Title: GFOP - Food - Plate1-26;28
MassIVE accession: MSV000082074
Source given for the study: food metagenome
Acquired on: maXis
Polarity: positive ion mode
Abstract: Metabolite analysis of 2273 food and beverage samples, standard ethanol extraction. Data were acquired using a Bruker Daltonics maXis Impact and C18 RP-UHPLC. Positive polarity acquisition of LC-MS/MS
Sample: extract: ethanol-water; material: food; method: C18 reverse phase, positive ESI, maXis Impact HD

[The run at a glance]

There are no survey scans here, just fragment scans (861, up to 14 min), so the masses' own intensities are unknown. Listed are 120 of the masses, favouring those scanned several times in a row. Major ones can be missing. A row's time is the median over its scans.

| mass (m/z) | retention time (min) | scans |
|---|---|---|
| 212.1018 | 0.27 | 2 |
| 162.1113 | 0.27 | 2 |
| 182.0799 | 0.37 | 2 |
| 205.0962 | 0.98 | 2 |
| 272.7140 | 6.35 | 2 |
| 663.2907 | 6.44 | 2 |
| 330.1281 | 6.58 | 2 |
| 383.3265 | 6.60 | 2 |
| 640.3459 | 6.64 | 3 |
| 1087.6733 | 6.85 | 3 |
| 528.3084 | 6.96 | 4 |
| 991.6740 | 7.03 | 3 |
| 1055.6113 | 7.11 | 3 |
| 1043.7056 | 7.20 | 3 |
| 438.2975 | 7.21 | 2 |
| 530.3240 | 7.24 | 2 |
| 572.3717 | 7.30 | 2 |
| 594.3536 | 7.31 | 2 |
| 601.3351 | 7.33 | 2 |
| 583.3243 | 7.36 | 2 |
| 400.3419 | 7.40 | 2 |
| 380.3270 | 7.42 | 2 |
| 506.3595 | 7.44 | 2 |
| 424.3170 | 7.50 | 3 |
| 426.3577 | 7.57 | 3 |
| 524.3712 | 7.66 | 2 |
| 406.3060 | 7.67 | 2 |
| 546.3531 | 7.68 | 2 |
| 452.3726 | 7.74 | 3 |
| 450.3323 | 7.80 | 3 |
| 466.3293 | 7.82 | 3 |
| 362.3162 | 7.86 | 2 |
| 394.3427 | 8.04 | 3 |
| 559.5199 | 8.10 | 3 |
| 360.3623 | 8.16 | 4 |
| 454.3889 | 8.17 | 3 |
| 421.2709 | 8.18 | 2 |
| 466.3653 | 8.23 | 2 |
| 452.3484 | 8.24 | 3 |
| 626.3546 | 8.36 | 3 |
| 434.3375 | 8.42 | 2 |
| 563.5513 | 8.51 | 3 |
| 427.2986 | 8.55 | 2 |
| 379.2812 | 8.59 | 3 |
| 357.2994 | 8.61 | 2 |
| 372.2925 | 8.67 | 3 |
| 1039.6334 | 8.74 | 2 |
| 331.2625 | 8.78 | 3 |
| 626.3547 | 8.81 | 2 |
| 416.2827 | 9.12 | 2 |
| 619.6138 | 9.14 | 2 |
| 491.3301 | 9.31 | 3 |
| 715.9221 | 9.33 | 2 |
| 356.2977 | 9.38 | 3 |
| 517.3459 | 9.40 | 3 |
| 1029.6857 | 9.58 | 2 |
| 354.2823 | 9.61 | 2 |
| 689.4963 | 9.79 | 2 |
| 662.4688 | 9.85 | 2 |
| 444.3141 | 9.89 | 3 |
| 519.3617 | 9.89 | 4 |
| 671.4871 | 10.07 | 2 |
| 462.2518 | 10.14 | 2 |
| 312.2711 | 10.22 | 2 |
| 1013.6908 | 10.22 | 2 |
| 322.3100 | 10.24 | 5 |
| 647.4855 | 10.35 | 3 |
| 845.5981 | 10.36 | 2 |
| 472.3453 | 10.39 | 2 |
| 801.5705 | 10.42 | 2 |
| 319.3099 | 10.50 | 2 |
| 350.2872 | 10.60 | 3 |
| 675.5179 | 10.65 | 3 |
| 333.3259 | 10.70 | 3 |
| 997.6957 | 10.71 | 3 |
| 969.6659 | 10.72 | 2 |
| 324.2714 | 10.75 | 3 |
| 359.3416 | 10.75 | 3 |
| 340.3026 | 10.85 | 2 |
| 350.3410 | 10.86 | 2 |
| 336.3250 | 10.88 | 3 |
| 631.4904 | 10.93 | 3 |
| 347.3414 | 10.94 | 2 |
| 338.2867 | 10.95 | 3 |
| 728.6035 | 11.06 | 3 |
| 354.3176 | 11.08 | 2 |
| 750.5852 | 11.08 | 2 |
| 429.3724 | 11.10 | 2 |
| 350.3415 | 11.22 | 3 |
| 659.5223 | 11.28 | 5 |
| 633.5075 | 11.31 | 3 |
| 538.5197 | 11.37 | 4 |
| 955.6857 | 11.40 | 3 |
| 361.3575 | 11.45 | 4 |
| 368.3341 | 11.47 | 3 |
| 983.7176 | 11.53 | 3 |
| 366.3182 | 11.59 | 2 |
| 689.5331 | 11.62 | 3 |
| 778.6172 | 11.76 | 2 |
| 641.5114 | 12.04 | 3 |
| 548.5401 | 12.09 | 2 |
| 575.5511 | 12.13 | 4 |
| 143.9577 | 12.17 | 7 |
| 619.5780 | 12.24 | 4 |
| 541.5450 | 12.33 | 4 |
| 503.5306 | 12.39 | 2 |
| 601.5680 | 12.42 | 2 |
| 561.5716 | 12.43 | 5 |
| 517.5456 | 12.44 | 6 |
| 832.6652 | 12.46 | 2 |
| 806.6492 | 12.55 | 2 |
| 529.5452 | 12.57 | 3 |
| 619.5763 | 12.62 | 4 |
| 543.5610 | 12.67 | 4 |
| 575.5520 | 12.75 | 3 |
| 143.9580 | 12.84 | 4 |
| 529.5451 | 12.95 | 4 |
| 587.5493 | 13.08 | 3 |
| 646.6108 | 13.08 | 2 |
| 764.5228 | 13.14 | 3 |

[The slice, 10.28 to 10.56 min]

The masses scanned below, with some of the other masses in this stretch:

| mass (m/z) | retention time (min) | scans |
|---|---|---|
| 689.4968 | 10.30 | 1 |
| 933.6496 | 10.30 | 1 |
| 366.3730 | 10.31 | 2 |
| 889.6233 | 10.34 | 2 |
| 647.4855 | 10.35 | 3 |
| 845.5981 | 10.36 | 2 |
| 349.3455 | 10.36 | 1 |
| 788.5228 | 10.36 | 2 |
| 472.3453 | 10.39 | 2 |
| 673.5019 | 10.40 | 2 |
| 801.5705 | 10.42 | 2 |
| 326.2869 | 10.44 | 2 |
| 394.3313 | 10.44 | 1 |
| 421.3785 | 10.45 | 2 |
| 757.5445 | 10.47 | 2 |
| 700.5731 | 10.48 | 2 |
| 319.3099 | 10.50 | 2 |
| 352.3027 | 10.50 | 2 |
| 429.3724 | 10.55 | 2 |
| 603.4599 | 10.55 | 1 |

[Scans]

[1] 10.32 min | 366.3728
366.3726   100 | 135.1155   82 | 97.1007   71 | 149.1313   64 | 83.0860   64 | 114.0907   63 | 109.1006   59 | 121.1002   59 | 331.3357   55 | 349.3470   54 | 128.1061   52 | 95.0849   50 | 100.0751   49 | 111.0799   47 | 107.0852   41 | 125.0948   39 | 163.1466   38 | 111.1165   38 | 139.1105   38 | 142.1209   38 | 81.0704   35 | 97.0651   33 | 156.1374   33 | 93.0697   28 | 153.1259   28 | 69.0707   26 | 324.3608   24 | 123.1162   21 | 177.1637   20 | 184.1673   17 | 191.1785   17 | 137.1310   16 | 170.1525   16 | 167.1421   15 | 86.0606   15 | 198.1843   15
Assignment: Tentatively the lipid FA 24:1 amide (C24H47NO, [M+H]+).
Fragment ions: 83.0860 C6H11+; 93.0697 C7H9+; 95.0849 C7H11+; 97.0651 C6H9O+; 97.1007 C7H13+; 100.0751 C5H10NO+; 107.0852 C8H11+; 109.1006 C8H13+; 111.0799 C7H11O+; 111.1165 C8H15+; 114.0907 C6H12NO+; 121.1002 C9H13+; 123.1162 C9H15+; 125.0948 C8H13O+; 128.1061 C7H14NO+; 135.1155 C10H15+; 137.1310 C10H17+; 139.1105 C9H15O+; 142.1209 C8H16NO+; 149.1313 C11H17+; 153.1259 C10H17O+; 156.1374 C9H18NO+; 163.1466 C12H19+; 167.1421 C11H19O+; 170.1525 C10H20NO+; 177.1637 C13H21+; 191.1785 C14H23+; 198.1843 C12H24NO+; 324.3608 C22H46N+ (loss of C2H2O); 331.3357 C24H43+ (loss of H2O + NH3); 366.3726 precursor

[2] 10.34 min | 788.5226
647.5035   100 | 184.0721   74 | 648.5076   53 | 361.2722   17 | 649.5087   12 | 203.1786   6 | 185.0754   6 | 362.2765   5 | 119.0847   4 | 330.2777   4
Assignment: The ion is C45H75NO8P+. Class: Glycerophospholipids.
Fragment ions: 119.0847 C9H11+; 184.0721 C5H15NO4P+; 203.1786 C15H23+; 330.2777 C22H36NO+; 361.2722 C23H37O3+; 648.5076 C39H71NO4P+

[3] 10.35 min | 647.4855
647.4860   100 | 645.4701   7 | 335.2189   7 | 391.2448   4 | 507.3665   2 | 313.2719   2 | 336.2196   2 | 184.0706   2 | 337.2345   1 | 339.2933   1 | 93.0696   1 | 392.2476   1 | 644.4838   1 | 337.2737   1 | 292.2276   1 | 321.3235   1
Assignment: Tentative composition C37H68NaO7+. This scan alone may not settle the call.
Fragment ions: 93.0696 C7H9+; 313.2719 C19H37O3+; 391.2448 C21H36NaO5+; 507.3665 C30H51O6+; 647.4860 precursor

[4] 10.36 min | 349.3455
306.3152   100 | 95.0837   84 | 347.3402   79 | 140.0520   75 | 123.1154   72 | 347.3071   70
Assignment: Appears at about the same time as scan 1, and together they fit one molecule, C24H47NO, as [M+H]+ there and [M+H-NH3]+ here. The ion is then C24H45O+.

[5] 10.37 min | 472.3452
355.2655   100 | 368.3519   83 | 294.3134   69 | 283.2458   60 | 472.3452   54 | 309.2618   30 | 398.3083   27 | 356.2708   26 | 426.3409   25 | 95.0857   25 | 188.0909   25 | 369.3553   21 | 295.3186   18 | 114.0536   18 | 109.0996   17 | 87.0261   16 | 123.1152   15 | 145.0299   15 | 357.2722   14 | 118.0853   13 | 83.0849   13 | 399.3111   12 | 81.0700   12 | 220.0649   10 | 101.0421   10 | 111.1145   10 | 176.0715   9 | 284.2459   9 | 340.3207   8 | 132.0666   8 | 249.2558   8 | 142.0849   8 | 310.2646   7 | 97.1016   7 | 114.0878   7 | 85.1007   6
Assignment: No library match. Tentative formulas, best first: C26H50NO4S+, score 0.80. If right, neutral C26H49NO4S, [M+H]+. Assuming C26H50NO4S+: assigned ions: 398.3083 C23H44NO2S+, 368.3519 C23H46NO2+, 355.2655 C21H39O2S+, 340.3207 C21H42NO2+, 294.3134 C20H40N+, 249.2558 C18H33+, 188.0909 C8H14NO4+, 142.0849 C7H12NO2+, 123.1152 C9H15+, 118.0853 C5H12NO2+, 114.0536 C5H8NO2+, 109.0996 C8H13+, 101.0421 C5H9S+, 97.1016 C7H13+, 95.0857 C7H11+, 87.0261 C4H7S+, 85.1007 C6H13+, 83.0849 C6H11+, 81.0700 C6H9+.

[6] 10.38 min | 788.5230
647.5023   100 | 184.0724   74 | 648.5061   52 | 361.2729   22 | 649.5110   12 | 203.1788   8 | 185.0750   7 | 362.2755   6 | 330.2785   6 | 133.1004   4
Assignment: The ion is C45H75NO8P+. Class: Glycerophospholipids.
Fragment ions: 133.1004 C10H13+; 184.0724 C5H15NO4P+; 203.1788 C15H23+; 330.2785 C22H36NO+; 361.2729 C23H37O3+; 647.5023 C43H67O4+; 648.5061 C39H71NO4P+

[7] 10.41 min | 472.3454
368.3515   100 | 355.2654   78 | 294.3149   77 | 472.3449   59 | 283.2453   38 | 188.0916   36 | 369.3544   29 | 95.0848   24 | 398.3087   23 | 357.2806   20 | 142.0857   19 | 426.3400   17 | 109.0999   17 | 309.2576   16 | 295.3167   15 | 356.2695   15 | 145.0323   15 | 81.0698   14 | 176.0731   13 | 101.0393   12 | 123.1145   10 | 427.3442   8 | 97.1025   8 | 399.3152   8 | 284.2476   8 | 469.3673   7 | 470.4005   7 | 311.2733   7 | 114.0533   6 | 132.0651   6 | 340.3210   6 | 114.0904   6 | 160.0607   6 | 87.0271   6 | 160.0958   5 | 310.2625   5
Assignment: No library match. Tentative formulas, best first: C26H50NO4S+, score 0.81. If right, neutral C26H49NO4S, [M+H]+. Assuming C26H50NO4S+: peaks explained: 368.3515 C23H46NO2+, 357.2806 C21H41O2S+, 355.2654 C21H39O2S+, 311.2733 C20H39S+, 294.3149 C20H40N+, 283.2453 C18H35S+, 188.0916 C8H14NO4+, 176.0731 C7H14NO2S+, 160.0958 C7H14NO3+, 142.0857 C7H12NO2+, 132.0651 C5H10NO3+, 114.0904 C6H12NO+, 109.0999 C8H13+, 95.0848 C7H11+, 81.0698 C6H9+.

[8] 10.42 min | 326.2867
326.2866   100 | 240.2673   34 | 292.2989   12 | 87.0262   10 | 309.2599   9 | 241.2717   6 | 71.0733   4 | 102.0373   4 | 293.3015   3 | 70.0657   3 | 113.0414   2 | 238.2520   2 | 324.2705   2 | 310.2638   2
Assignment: Ion C20H40NS+, likely [M+H]+ of C20H39NS; structure open.
Fragment ions: 87.0262 C4H7S+; 102.0373 C4H8NS+; 113.0414 C6H9S+; 238.2520 C16H32N+ (loss of C4H8S); 240.2673 C16H34N+ (loss of C4H6S); 292.2989 C20H38N+ (loss of H2S); 309.2599 C20H37S+ (loss of NH3); 326.2866 precursor
Chance of each structure for C20H39NS [M+H]+: 4-ethyl-2-pentadecyl-2,5-dihydro-1,3-thiazole, CCCCCCCCCCCCCCCC1N=C(CC)CS1 23%; CCCCCCCCCCCCCCCC1N=C(C)C(C)S1 (in silico) 12%; not listed 65%

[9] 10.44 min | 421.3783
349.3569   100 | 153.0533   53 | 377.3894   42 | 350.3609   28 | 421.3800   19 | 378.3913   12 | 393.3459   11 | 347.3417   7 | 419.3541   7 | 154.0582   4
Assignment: Tentative composition C26H49N2O2+.

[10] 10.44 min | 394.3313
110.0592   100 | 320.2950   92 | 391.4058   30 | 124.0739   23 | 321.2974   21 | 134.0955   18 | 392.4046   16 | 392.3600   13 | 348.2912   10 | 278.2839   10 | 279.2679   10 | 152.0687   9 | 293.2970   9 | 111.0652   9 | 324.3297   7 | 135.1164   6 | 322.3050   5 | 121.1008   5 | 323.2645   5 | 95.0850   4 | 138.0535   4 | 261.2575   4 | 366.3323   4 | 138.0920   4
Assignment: Tentative composition C24H44NO3+.

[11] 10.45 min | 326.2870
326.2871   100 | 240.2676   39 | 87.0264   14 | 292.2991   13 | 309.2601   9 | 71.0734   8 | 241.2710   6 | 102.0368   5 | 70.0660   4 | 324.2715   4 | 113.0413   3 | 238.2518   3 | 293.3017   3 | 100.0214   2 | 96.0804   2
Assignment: Ion C20H40NS+, likely [M+H]+ of C20H39NS; structure open.
Fragment ions: 87.0264 C4H7S+; 96.0804 C6H10N+; 100.0214 C4H6NS+; 102.0368 C4H8NS+; 113.0413 C6H9S+; 238.2518 C16H32N+ (loss of C4H8S); 240.2676 C16H34N+ (loss of C4H6S); 292.2991 C20H38N+ (loss of H2S); 309.2601 C20H37S+ (loss of NH3); 326.2871 precursor
Chance of each structure for C20H39NS [M+H]+: 4-ethyl-2-pentadecyl-2,5-dihydro-1,3-thiazole, CCCCCCCCCCCCCCCC1N=C(CC)CS1 23%; CCCCCCCCCCCCCCCC1N=C(C)C(C)S1 (in silico) 12%; not listed 65%

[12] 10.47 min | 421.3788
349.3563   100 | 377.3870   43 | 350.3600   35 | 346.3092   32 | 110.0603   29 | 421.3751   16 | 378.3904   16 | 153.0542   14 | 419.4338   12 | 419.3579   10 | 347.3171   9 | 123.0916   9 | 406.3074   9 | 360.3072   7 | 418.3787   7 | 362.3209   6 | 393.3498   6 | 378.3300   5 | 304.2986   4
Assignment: Tentative composition C26H49N2O2+.
Fragment ions: 110.0603 C6H8NO+; 123.0916 C7H11N2+; 304.2986 C21H38N+; 346.3092 C23H40NO+ (loss of C3H9NO); 349.3563 C23H45N2+ (loss of C3H4O2); 377.3870 C25H49N2+ (loss of CO2); 421.3751 precursor

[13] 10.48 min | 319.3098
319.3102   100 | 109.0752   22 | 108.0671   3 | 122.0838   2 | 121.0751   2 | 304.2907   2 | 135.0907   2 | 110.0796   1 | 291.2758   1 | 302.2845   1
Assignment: The ion is C21H39N2+.
Fragment ions: 108.0671 C6H8N2+•; 109.0752 C6H9N2+; 121.0751 C7H9N2+; 122.0838 C7H10N2+•; 135.0907 C8H11N2+; 319.3102 precursor

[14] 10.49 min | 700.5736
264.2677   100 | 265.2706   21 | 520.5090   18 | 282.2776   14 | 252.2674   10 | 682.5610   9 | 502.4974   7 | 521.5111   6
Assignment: Level 3: HexCer 18:1;O2/16:0 | C40H77NO8 | [M+H]+.
Fragment ions: 252.2674 C17H34N+; 264.2677 C18H34N+; 282.2776 C18H36NO+; 502.4974 C34H64NO+; 682.5610 C40H76NO7+ (loss of H2O)

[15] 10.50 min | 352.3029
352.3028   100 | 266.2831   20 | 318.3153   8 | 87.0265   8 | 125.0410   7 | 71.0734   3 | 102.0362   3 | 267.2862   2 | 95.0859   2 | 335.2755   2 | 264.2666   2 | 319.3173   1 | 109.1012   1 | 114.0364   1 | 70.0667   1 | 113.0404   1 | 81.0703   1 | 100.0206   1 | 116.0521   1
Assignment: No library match. Tentative formulas, best first: C22H42NS+, score 0.48. By mass alone: 109.1012 C8H13+.

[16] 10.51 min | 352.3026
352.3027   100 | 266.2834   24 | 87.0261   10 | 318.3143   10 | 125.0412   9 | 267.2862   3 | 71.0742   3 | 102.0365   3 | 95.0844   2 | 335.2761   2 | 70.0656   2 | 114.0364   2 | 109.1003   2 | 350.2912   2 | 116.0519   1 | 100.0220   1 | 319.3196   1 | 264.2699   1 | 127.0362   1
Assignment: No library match. Tentative formulas, best first: C22H42NS+, score 0.72. If right, neutral C22H41NS, [M+H]+. Assuming C22H42NS+: fragments: 335.2761 C22H39S+, 318.3143 C22H40N+, 266.2834 C18H36N+, 125.0412 C7H9S+, 116.0519 C5H10NS+, 114.0364 C5H8NS+, 109.1003 C8H13+, 102.0365 C4H8NS+, 95.0844 C7H11+, 87.0261 C4H7S+, 70.0656 C4H8N+. Losses from the precursor: H2S to 318.3143.

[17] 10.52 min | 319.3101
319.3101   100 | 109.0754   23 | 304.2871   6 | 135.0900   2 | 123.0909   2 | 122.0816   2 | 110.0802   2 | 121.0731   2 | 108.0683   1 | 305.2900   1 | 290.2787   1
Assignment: The ion is C21H39N2+.
Fragment ions: 109.0754 C6H9N2+; 123.0909 C7H11N2+; 135.0900 C8H11N2+; 304.2871 C20H36N2+•; 319.3101 precursor

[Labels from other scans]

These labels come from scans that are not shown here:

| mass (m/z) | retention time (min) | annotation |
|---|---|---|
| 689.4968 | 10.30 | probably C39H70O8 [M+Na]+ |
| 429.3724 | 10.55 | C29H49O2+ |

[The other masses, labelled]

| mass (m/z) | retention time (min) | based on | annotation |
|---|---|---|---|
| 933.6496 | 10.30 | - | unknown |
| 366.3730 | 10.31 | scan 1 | tentatively FA 24:1 amide, C24H47NO [M+H]+, usually a lab contaminant |
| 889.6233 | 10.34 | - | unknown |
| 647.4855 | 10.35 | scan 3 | tentatively C37H68NaO7+ |
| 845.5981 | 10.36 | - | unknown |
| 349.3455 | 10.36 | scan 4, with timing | probably [M+H-NH3]+ of the molecule that gives 366.3730 (tentatively FA 24:1 amide), usually a lab contaminant |
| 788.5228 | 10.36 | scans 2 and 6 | C45H75NO8P+ |
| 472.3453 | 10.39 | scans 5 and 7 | unknown |
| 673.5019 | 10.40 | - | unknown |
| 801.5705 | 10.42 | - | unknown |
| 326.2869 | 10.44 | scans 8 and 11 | probably C20H39NS [M+H]+ |
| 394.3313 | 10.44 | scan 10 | tentatively C24H44NO3+ |
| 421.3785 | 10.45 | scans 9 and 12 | tentatively C26H49N2O2+ |
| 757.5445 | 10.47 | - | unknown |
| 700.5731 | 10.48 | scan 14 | HexCer 18:1;O2/16:0, C40H77NO8 [M+H]+ |
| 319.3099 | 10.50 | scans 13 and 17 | C21H39N2+ |
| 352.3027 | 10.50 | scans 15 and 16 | unknown |
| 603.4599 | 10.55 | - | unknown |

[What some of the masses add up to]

- At 10.31 min, 2 masses probably come from one molecule, tentatively FA 24:1 amide (C24H47NO), usually a lab contaminant: 366.3730 [M+H]+ and 349.3455 [M+H-NH3]+.